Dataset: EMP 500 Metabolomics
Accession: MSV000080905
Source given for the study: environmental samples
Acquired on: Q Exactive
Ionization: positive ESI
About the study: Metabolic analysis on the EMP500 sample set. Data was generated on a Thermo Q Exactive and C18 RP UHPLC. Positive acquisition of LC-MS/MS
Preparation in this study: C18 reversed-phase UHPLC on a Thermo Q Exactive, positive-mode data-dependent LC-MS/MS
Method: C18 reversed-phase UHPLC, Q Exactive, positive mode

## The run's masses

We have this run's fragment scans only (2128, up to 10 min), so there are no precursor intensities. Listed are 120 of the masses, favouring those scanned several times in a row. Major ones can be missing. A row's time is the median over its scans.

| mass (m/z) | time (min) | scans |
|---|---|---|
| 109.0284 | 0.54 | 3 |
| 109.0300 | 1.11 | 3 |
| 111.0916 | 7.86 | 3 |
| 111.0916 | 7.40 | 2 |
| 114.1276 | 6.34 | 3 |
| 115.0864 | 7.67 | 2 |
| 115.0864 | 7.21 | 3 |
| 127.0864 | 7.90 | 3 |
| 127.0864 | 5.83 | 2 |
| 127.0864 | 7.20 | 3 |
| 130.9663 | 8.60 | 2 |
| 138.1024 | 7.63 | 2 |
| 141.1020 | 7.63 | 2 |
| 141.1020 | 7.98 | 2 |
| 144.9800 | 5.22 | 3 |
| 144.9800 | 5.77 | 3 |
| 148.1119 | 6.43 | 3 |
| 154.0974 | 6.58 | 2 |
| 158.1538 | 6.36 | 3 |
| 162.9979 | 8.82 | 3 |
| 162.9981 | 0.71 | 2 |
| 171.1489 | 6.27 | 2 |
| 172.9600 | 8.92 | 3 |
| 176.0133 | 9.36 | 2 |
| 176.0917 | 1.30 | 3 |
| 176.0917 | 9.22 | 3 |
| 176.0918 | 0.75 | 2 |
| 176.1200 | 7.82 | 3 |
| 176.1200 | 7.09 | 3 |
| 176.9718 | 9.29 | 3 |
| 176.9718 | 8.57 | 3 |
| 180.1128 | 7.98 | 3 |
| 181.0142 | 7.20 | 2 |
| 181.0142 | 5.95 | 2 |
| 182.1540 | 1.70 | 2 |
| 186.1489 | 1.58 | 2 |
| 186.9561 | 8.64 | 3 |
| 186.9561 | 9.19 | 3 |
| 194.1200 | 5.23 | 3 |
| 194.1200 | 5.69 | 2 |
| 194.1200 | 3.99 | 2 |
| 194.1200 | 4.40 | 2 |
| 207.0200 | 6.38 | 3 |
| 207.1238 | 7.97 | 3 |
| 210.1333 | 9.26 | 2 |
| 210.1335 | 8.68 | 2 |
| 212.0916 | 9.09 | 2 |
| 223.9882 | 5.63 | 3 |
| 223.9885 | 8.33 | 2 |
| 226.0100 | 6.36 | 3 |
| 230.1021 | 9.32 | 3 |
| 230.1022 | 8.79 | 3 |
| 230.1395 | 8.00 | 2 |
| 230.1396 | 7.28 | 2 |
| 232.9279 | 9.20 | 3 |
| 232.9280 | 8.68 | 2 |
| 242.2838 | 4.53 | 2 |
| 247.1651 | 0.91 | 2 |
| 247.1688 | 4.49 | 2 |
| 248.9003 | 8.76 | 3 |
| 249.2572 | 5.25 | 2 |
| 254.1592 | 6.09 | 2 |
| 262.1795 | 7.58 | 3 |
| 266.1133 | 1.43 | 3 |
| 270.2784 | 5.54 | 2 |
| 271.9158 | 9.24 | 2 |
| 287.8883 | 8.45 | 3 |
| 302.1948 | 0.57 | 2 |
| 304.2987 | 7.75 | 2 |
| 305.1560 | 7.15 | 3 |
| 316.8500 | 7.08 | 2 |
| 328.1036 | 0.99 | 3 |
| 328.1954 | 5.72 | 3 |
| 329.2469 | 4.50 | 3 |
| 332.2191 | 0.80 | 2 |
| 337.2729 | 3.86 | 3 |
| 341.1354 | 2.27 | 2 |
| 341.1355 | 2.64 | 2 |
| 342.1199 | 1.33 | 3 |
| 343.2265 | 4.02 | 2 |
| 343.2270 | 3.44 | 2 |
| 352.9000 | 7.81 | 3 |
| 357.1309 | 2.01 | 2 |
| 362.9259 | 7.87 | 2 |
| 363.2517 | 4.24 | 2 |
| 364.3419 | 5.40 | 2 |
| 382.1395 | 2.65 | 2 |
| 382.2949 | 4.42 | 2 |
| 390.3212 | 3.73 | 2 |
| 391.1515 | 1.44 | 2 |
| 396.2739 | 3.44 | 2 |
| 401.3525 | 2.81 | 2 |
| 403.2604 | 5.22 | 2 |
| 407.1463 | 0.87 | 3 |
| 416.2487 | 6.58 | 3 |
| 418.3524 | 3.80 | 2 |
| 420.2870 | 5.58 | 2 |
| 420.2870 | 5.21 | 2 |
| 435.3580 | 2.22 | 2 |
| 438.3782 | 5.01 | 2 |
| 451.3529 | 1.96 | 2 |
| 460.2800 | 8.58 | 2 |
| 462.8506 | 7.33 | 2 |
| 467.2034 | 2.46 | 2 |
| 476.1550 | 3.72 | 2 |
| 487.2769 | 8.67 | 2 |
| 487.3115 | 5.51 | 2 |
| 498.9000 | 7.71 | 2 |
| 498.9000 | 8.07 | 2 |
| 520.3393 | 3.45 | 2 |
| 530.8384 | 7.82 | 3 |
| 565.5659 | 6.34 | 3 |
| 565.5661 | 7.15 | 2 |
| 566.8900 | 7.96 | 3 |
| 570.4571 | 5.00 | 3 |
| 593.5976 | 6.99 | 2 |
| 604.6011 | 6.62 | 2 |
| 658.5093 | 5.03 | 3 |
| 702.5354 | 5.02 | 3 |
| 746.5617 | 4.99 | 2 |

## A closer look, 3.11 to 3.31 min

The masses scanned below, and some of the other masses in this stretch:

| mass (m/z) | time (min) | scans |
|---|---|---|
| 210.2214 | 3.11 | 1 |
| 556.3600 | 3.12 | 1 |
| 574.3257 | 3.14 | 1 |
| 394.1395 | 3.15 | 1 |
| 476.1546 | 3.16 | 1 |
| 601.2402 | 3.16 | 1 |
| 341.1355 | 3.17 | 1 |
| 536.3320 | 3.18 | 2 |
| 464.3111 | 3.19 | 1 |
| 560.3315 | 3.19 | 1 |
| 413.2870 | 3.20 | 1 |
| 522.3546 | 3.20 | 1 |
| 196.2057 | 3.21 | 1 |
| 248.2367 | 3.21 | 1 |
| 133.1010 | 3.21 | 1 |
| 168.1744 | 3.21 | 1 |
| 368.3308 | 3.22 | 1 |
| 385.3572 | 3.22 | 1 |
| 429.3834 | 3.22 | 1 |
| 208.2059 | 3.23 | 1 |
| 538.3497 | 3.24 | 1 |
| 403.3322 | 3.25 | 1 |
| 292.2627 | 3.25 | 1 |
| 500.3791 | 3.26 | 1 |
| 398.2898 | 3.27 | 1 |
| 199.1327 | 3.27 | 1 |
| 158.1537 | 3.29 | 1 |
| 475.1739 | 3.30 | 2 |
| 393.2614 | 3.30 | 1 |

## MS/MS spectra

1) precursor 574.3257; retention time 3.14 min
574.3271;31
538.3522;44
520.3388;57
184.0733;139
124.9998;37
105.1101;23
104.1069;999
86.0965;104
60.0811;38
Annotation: Ion formula C26H54ClNO8P+; adduct and structure open.
Chance of each structure for C26H54ClNO8P [M]+: 0.14 CCCCCCCCC(O)C(Cl)CCCCCCCC(=O)OC(CO)CO[P+]([O-])(O)OCC[N+](C)(C)C; 0.86 none of these
Peak formulas, by exact mass: m/z 86.0965 C5H12N+; m/z 104.1069 C5H14NO+; m/z 520.3388 C26H51NO7P+; m/z 538.3522 C26H53NO8P+ loss of HCl; m/z 574.3271 C26H54ClNO8P+ (precursor)

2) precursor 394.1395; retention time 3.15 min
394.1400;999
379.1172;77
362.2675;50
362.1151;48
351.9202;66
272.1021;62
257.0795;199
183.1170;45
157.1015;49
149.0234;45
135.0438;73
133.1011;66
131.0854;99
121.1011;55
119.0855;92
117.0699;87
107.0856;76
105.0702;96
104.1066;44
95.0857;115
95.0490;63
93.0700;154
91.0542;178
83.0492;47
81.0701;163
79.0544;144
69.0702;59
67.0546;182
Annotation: Neutral losses: CH4O to 362.1151. Ranked ion formulas (unconfirmed): C21H20N3O5+ 0.50. The first would be C21H19N3O5 as [M+H]+. If C21H20N3O5+: peaks explained: 362.1151 C20H16N3O4+, 272.1021 C14H14N3O3+, 183.1170 C14H15+, 157.1015 C12H13+, 149.0234 C8H5O3+, 135.0438 C8H7O2+, 133.1011 C10H13+, 131.0854 C10H11+, 121.1011 C9H13+, 119.0855 C9H11+, 117.0699 C9H9+, 107.0856 C8H11+, 105.0702 C8H9+, 95.0857 C7H11+, 95.0490 C6H7O+, 93.0700 C7H9+, 91.0542 C7H7+, 83.0492 C5H7O+, 81.0701 C6H9+, 79.0544 C6H7+, 69.0702 C5H9+, 67.0546 C5H7+. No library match.

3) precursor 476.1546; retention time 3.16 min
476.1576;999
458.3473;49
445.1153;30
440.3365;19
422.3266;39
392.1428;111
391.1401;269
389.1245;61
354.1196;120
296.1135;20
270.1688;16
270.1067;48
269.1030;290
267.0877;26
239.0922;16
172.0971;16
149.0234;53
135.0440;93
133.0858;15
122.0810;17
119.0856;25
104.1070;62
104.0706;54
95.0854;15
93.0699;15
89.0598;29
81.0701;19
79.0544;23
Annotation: Low-mass fragments fit 172.0971 C8H14NO3+, 133.0858 C6H13O3+, 122.0810 C4H12NO3+, 119.0856 C9H11+, 104.1070 C5H14NO+, 104.0706 C4H10NO2+, 95.0854 C7H11+, 93.0699 C7H9+, 89.0598 C4H9O2+, 81.0701 C6H9+, 79.0544 C6H7+. Often a marker: 104.1070 (choline); isomers are possible. Formula: undetermined. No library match.

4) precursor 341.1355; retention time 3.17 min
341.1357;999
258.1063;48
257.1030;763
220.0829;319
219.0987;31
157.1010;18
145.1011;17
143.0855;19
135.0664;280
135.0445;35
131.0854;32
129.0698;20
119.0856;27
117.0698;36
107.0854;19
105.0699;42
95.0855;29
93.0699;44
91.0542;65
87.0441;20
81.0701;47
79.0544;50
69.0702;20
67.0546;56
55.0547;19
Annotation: Tentative composition C16H17N6O3+.
Chance of each structure for C16H16N6O3 [M+H]+: 0.23 clathridimine, CN1C(=N)NC(=Nc2nc(Cc3ccc4c(c3)OCO4)cn2C)C1=O; 0.05 Cc1noc(CNc2ncc(Cc3ccc4c(c3)OCO4)c(N)n2)n1 (in silico); 0.72 none of these
Peak formulas, by exact mass: m/z 67.0546 C5H7+; m/z 79.0544 C6H7+; m/z 81.0701 C6H9+; m/z 91.0542 C7H7+; m/z 93.0699 C7H9+; m/z 105.0699 C8H9+; m/z 117.0698 C9H9+; m/z 131.0854 C10H11+; m/z 135.0445 C8H7O2+; m/z 135.0664 C6H7N4+; m/z 219.0987 C9H11N6O+; m/z 220.0829 C9H10N5O2+; m/z 257.1030 C13H13N4O2+ loss of C3H4N2O; m/z 341.1357 C16H17N6O3+ (precursor)

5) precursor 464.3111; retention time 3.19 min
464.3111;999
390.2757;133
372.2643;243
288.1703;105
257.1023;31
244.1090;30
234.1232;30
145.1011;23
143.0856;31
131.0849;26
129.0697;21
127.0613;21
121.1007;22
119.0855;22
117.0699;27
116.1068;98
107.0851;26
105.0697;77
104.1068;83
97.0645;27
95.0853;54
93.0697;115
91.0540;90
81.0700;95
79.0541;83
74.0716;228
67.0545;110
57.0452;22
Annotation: Tentative composition C25H42N3O5+.
Peak formulas, by exact mass: m/z 57.0452 C2H5N2+; m/z 67.0545 C5H7+; m/z 79.0541 C6H7+; m/z 81.0700 C6H9+; m/z 91.0540 C7H7+; m/z 93.0697 C7H9+; m/z 95.0853 C7H11+; m/z 97.0645 C6H9O+; m/z 104.1068 C5H14NO+; m/z 105.0697 C8H9+; m/z 107.0851 C8H11+; m/z 116.1068 C6H14NO+; m/z 117.0699 C9H9+; m/z 119.0855 C9H11+; m/z 121.1007 C9H13+; m/z 129.0697 C10H9+; m/z 131.0849 C10H11+; m/z 143.0856 C11H11+; m/z 145.1011 C11H13+; m/z 234.1232 C12H16N3O2+; m/z 288.1703 C16H22N3O2+; m/z 372.2643 C22H34N3O2+ loss of C3H8O3; m/z 390.2757 C22H36N3O3+ loss of C3H6O2; m/z 464.3111 C25H42N3O5+ (precursor)

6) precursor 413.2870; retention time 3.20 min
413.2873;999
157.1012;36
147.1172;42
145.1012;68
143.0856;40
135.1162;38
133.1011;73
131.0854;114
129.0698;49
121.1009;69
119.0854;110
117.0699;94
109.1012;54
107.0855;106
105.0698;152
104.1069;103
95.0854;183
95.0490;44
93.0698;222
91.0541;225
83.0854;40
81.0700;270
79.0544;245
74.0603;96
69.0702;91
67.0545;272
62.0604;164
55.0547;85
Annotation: Tentative composition C23H41O6+.
Peak formulas, by exact mass: m/z 55.0547 C4H7+; m/z 67.0545 C5H7+; m/z 69.0702 C5H9+; m/z 79.0544 C6H7+; m/z 81.0700 C6H9+; m/z 83.0854 C6H11+; m/z 91.0541 C7H7+; m/z 93.0698 C7H9+; m/z 95.0490 C6H7O+; m/z 95.0854 C7H11+; m/z 105.0698 C8H9+; m/z 107.0855 C8H11+; m/z 109.1012 C8H13+; m/z 117.0699 C9H9+; m/z 119.0854 C9H11+; m/z 121.1009 C9H13+; m/z 129.0698 C10H9+; m/z 131.0854 C10H11+; m/z 133.1011 C10H13+; m/z 135.1162 C10H15+; m/z 143.0856 C11H11+; m/z 145.1012 C11H13+; m/z 147.1172 C11H15+; m/z 157.1012 C12H13+; m/z 413.2873 C23H41O6+ (precursor)

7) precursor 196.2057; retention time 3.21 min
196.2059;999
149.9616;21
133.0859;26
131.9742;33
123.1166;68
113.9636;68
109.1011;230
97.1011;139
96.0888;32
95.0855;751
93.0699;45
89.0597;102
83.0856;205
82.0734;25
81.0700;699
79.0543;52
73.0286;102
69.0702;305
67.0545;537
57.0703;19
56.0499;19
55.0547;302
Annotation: Ion formula C13H26N+; adduct and structure open.
Peak formulas, by exact mass: m/z 55.0547 C4H7+; m/z 67.0545 C5H7+; m/z 69.0702 C5H9+; m/z 79.0543 C6H7+; m/z 81.0700 C6H9+; m/z 83.0856 C6H11+; m/z 93.0699 C7H9+; m/z 95.0855 C7H11+; m/z 97.1011 C7H13+ loss of C6H13N; m/z 109.1011 C8H13+ loss of C5H13N; m/z 123.1166 C9H15+ loss of C4H11N; m/z 196.2059 C13H26N+ (precursor)

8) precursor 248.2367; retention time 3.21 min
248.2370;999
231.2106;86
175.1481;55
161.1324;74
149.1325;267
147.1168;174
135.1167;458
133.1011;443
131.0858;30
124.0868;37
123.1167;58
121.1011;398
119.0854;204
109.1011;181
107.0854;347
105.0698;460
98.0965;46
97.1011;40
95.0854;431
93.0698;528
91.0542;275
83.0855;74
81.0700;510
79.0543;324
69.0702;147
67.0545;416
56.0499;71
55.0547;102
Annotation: Ion formula C17H30N+; adduct and structure open.
Peak formulas, by exact mass: m/z 55.0547 C4H7+; m/z 56.0499 C3H6N+; m/z 67.0545 C5H7+; m/z 69.0702 C5H9+; m/z 79.0543 C6H7+; m/z 81.0700 C6H9+; m/z 83.0855 C6H11+; m/z 91.0542 C7H7+; m/z 93.0698 C7H9+; m/z 95.0854 C7H11+; m/z 97.1011 C7H13+; m/z 98.0965 C6H12N+; m/z 105.0698 C8H9+; m/z 107.0854 C8H11+; m/z 109.1011 C8H13+; m/z 119.0854 C9H11+; m/z 121.1011 C9H13+; m/z 123.1167 C9H15+; m/z 131.0858 C10H11+; m/z 133.1011 C10H13+; m/z 135.1167 C10H15+; m/z 147.1168 C11H15+; m/z 149.1325 C11H17+ loss of C6H13N; m/z 161.1324 C12H17+ loss of C5H13N; m/z 175.1481 C13H19+ loss of C4H11N; m/z 231.2106 C17H27+ loss of NH3; m/z 248.2370 C17H30N+ (precursor)

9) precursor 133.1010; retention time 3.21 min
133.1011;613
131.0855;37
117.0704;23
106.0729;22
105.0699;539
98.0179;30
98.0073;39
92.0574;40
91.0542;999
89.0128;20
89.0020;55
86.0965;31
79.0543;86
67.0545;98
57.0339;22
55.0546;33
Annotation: Ion formula C10H13+; adduct and structure open.
Peak formulas, by exact mass: m/z 67.0545 C5H7+ loss of C5H6; m/z 79.0543 C6H7+ loss of C4H6; m/z 91.0542 C7H7+ loss of C3H6; m/z 105.0699 C8H9+ loss of C2H4; m/z 133.1011 C10H13+ (precursor)

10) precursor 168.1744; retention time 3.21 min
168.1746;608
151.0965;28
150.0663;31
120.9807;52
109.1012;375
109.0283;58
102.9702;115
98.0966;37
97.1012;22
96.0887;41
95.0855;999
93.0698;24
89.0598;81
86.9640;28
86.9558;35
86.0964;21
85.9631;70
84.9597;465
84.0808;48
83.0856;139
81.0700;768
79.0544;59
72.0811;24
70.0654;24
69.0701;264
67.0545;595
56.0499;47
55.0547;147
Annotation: Ion formula C11H22N+; adduct and structure open.
Peak formulas, by exact mass: m/z 55.0547 C4H7+; m/z 56.0499 C3H6N+; m/z 67.0545 C5H7+; m/z 69.0701 C5H9+ loss of C6H13N; m/z 79.0544 C6H7+; m/z 81.0700 C6H9+ loss of C5H13N; m/z 83.0856 C6H11+ loss of C5H11N; m/z 84.0808 C5H10N+ loss of C6H12; m/z 95.0855 C7H11+ loss of C4H11N; m/z 109.1012 C8H13+ loss of C3H9N; m/z 168.1746 C11H22N+ (precursor)

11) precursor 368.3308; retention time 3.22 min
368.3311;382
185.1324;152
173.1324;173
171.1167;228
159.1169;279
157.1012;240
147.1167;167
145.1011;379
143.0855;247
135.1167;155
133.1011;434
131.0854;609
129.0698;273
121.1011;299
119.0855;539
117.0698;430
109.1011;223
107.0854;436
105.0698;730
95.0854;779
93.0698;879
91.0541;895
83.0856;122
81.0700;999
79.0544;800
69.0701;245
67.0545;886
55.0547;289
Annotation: Tentative composition C26H42N+.
Peak formulas, by exact mass: m/z 55.0547 C4H7+; m/z 67.0545 C5H7+; m/z 69.0701 C5H9+; m/z 79.0544 C6H7+; m/z 81.0700 C6H9+; m/z 83.0856 C6H11+; m/z 91.0541 C7H7+; m/z 93.0698 C7H9+; m/z 95.0854 C7H11+; m/z 105.0698 C8H9+; m/z 107.0854 C8H11+; m/z 109.1011 C8H13+; m/z 117.0698 C9H9+; m/z 119.0855 C9H11+; m/z 121.1011 C9H13+; m/z 129.0698 C10H9+; m/z 131.0854 C10H11+; m/z 133.1011 C10H13+; m/z 135.1167 C10H15+; m/z 143.0855 C11H11+; m/z 145.1011 C11H13+; m/z 147.1167 C11H15+; m/z 157.1012 C12H13+; m/z 159.1169 C12H15+; m/z 171.1167 C13H15+; m/z 173.1324 C13H17+; m/z 185.1324 C14H17+; m/z 368.3311 C26H42N+ (precursor)

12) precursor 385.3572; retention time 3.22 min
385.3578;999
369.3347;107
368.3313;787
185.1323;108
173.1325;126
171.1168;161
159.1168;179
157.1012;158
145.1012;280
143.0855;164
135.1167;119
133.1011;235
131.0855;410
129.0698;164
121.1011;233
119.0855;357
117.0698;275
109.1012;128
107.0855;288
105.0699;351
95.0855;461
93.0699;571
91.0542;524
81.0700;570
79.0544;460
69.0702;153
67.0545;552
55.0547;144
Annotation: Likely formula C26H44N2 ([M+H]+, ion C26H45N2+).
Peak formulas, by exact mass: m/z 55.0547 C4H7+; m/z 67.0545 C5H7+; m/z 69.0702 C5H9+; m/z 79.0544 C6H7+; m/z 81.0700 C6H9+; m/z 91.0542 C7H7+; m/z 93.0699 C7H9+; m/z 95.0855 C7H11+; m/z 105.0699 C8H9+; m/z 107.0855 C8H11+; m/z 109.1012 C8H13+; m/z 117.0698 C9H9+; m/z 119.0855 C9H11+; m/z 121.1011 C9H13+; m/z 129.0698 C10H9+; m/z 131.0855 C10H11+; m/z 133.1011 C10H13+; m/z 135.1167 C10H15+; m/z 143.0855 C11H11+; m/z 145.1012 C11H13+; m/z 157.1012 C12H13+; m/z 159.1168 C12H15+; m/z 171.1168 C13H15+; m/z 173.1325 C13H17+; m/z 185.1323 C14H17+; m/z 368.3313 C26H42N+ loss of NH3; m/z 385.3578 C26H45N2+ (precursor)

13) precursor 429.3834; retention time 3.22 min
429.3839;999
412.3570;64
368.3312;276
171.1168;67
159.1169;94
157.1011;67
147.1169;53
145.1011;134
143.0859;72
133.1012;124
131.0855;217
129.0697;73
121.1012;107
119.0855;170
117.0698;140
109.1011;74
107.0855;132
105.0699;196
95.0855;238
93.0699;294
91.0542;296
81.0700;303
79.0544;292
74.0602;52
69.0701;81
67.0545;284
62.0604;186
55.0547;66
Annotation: Tentative composition C28H49N2O+.
Peak formulas, by exact mass: m/z 55.0547 C4H7+; m/z 62.0604 C2H8NO+; m/z 67.0545 C5H7+; m/z 69.0701 C5H9+; m/z 74.0602 C3H8NO+; m/z 79.0544 C6H7+; m/z 81.0700 C6H9+; m/z 91.0542 C7H7+; m/z 93.0699 C7H9+; m/z 95.0855 C7H11+; m/z 105.0699 C8H9+; m/z 107.0855 C8H11+; m/z 109.1011 C8H13+; m/z 117.0698 C9H9+; m/z 119.0855 C9H11+; m/z 121.1012 C9H13+; m/z 129.0697 C10H9+; m/z 131.0855 C10H11+; m/z 133.1012 C10H13+; m/z 143.0859 C11H11+; m/z 145.1011 C11H13+; m/z 147.1169 C11H15+; m/z 157.1011 C12H13+; m/z 159.1169 C12H15+; m/z 171.1168 C13H15+; m/z 368.3312 C26H42N+ loss of C2H7NO; m/z 412.3570 C28H46NO+ loss of NH3; m/z 429.3839 C28H49N2O+ (precursor)

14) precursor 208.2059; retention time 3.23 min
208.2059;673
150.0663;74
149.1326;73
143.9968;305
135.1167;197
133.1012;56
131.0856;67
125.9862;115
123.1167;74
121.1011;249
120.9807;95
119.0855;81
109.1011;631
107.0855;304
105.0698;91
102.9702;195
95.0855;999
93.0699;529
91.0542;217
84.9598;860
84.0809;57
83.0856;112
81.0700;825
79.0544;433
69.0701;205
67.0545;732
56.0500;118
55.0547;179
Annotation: Likely formula C14H25N ([M+H]+, ion C14H26N+).
Peak formulas, by exact mass: m/z 55.0547 C4H7+; m/z 56.0500 C3H6N+; m/z 67.0545 C5H7+; m/z 69.0701 C5H9+; m/z 79.0544 C6H7+; m/z 81.0700 C6H9+; m/z 83.0856 C6H11+; m/z 84.0809 C5H10N+; m/z 91.0542 C7H7+; m/z 93.0699 C7H9+; m/z 95.0855 C7H11+; m/z 105.0698 C8H9+; m/z 107.0855 C8H11+; m/z 109.1011 C8H13+ loss of C6H13N; m/z 121.1011 C9H13+ loss of C5H13N; m/z 123.1167 C9H15+ loss of C5H11N; m/z 135.1167 C10H15+ loss of C4H11N; m/z 149.1326 C11H17+ loss of C3H9N; m/z 208.2059 C14H26N+ (precursor)

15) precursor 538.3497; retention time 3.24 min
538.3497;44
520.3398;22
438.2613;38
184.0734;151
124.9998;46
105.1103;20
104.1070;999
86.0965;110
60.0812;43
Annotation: Likely the lipid LPC 18:1;O (C26H52NO8P, [M+H]+).
Peak formulas, by exact mass: m/z 60.0812 C3H10N+; m/z 86.0965 C5H12N+; m/z 104.1070 C5H14NO+; m/z 124.9998 C2H6O4P+; m/z 184.0734 C5H15NO4P+; m/z 538.3497 C26H53NO8P+ (precursor)

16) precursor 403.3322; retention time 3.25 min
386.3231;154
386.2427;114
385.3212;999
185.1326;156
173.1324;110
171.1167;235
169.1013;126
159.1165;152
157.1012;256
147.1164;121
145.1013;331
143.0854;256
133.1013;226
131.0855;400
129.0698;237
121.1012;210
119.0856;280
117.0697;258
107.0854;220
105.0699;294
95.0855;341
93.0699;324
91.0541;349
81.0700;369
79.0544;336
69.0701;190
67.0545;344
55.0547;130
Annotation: Neutral losses: H2O to 385.3212. Ranked ion formulas (unconfirmed): C25H43N2O2+ 0.80. The first would be C25H42N2O2 as [M+H]+. If C25H43N2O2+: fragment formulas: 385.3212 C25H41N2O+, 185.1326 C14H17+, 173.1324 C13H17+, 171.1167 C13H15+, 169.1013 C13H13+, 159.1165 C12H15+, 157.1012 C12H13+, 147.1164 C11H15+, 145.1013 C11H13+, 143.0854 C11H11+, 133.1013 C10H13+, 131.0855 C10H11+, 129.0698 C10H9+, 121.1012 C9H13+, 119.0856 C9H11+, 117.0697 C9H9+, 107.0854 C8H11+, 105.0699 C8H9+, 95.0855 C7H11+, 93.0699 C7H9+, 91.0541 C7H7+, 81.0700 C6H9+, 79.0544 C6H7+, 69.0701 C5H9+, 67.0545 C5H7+, 55.0547 C4H7+. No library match.

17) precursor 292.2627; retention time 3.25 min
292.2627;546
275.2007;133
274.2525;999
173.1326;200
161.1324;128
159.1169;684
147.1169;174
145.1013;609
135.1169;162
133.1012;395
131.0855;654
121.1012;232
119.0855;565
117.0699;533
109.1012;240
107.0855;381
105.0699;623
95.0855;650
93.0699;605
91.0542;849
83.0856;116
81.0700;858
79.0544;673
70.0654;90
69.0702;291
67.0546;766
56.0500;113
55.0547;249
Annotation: Ion formula C19H34NO+; adduct and structure open.
Peak formulas, by exact mass: m/z 55.0547 C4H7+; m/z 56.0500 C3H6N+; m/z 67.0546 C5H7+; m/z 69.0702 C5H9+; m/z 70.0654 C4H8N+; m/z 79.0544 C6H7+; m/z 81.0700 C6H9+; m/z 83.0856 C6H11+; m/z 91.0542 C7H7+; m/z 93.0699 C7H9+; m/z 95.0855 C7H11+; m/z 105.0699 C8H9+; m/z 107.0855 C8H11+; m/z 109.1012 C8H13+; m/z 117.0699 C9H9+; m/z 119.0855 C9H11+; m/z 121.1012 C9H13+; m/z 131.0855 C10H11+; m/z 133.1012 C10H13+; m/z 135.1169 C10H15+; m/z 145.1013 C11H13+; m/z 147.1169 C11H15+; m/z 159.1169 C12H15+; m/z 161.1324 C12H17+; m/z 274.2525 C19H32N+ loss of H2O; m/z 292.2627 C19H34NO+ (precursor)

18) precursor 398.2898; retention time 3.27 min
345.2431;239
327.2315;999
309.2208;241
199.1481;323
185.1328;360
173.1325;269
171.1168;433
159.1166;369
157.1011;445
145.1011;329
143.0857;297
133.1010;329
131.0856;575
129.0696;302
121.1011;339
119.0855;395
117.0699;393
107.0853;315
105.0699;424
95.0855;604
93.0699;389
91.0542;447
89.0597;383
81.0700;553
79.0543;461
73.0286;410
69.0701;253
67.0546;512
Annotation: Ion formula C22H40NO5+; adduct and structure open.
Peak formulas, by exact mass: m/z 67.0546 C5H7+; m/z 69.0701 C5H9+; m/z 73.0286 C3H5O2+; m/z 79.0543 C6H7+; m/z 81.0700 C6H9+; m/z 91.0542 C7H7+; m/z 93.0699 C7H9+; m/z 95.0855 C7H11+; m/z 105.0699 C8H9+; m/z 107.0853 C8H11+; m/z 117.0699 C9H9+; m/z 119.0855 C9H11+; m/z 121.1011 C9H13+; m/z 129.0696 C10H9+; m/z 131.0856 C10H11+; m/z 133.1010 C10H13+; m/z 143.0857 C11H11+; m/z 145.1011 C11H13+; m/z 157.1011 C12H13+; m/z 159.1166 C12H15+; m/z 171.1168 C13H15+; m/z 173.1325 C13H17+; m/z 185.1328 C14H17+; m/z 199.1481 C15H19+; m/z 309.2208 C22H29O+; m/z 327.2315 C22H31O2+; m/z 345.2431 C22H33O3+ loss of 2 H2O + NH3

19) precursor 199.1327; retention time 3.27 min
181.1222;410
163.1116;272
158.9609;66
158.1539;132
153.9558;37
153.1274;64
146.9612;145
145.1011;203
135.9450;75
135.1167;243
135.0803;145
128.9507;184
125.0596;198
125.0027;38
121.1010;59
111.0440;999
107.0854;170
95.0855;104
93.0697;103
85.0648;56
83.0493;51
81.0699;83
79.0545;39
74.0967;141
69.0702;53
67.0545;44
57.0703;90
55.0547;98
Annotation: Ion formula C11H19O3+; adduct and structure open.
Peak formulas, by exact mass: m/z 55.0547 C4H7+; m/z 57.0703 C4H9+; m/z 67.0545 C5H7+; m/z 69.0702 C5H9+; m/z 81.0699 C6H9+; m/z 83.0493 C5H7O+; m/z 85.0648 C5H9O+; m/z 93.0697 C7H9+; m/z 95.0855 C7H11+; m/z 107.0854 C8H11+ loss of C3H8O3; m/z 111.0440 C6H7O2+ loss of C5H12O; m/z 121.1010 C9H13+ loss of C2H6O3; m/z 125.0596 C7H9O2+ loss of C4H10O; m/z 135.0803 C9H11O+; m/z 135.1167 C10H15+ loss of CH2O2 + H2O; m/z 145.1011 C11H13+ loss of 3 H2O; m/z 153.1274 C10H17O+ loss of CH2O2; m/z 163.1116 C11H15O+ loss of 2 H2O; m/z 181.1222 C11H17O2+ loss of H2O

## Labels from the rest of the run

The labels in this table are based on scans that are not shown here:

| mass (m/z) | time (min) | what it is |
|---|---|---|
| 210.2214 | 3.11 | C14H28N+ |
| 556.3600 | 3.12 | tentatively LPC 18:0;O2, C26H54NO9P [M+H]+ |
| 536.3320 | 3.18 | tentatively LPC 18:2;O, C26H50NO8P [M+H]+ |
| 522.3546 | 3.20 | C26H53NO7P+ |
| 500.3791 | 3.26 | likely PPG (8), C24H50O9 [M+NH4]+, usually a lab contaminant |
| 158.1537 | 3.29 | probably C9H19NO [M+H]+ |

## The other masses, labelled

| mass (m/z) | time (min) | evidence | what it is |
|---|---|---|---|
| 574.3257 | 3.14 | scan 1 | C26H54ClNO8P+ |
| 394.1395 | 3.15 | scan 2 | not assigned |
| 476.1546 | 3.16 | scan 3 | not assigned |
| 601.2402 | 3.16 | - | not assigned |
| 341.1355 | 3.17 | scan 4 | tentatively C16H17N6O3+ |
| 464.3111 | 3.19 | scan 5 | tentatively C25H42N3O5+ |
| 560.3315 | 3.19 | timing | probably [M+Na]+ of the molecule that gives 538.3497 (likely LPC 18:1;O) |
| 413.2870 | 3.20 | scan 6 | tentatively C23H41O6+ |
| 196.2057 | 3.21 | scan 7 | C13H26N+ |
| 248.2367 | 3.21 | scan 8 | C17H30N+ |
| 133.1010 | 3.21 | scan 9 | C10H13+ |
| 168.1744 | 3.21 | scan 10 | C11H22N+ |
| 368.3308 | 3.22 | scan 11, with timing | probably [M+H-NH3]+ of the molecule that gives 385.3572 (C26H44N2) |
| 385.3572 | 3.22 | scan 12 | probably C26H44N2 [M+H]+ |
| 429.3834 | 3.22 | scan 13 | tentatively C28H49N2O+ |
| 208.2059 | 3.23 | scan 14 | probably C14H25N [M+H]+ |
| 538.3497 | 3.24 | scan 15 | likely LPC 18:1;O, C26H52NO8P [M+H]+ |
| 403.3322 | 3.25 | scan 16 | not assigned |
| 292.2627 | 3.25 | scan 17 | C19H34NO+ |
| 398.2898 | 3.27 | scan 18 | C22H40NO5+ |
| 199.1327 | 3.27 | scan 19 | C11H19O3+ |
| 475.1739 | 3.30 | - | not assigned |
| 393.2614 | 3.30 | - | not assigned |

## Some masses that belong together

- At 3.22 min, 2 masses probably come from one molecule, C26H44N2: 385.3572 [M+H]+ and 368.3308 [M+H-NH3]+.
- At 3.24 min, 2 masses probably come from one molecule, likely LPC 18:1;O (C26H52NO8P): 538.3497 [M+H]+ and 560.3315 [M+Na]+.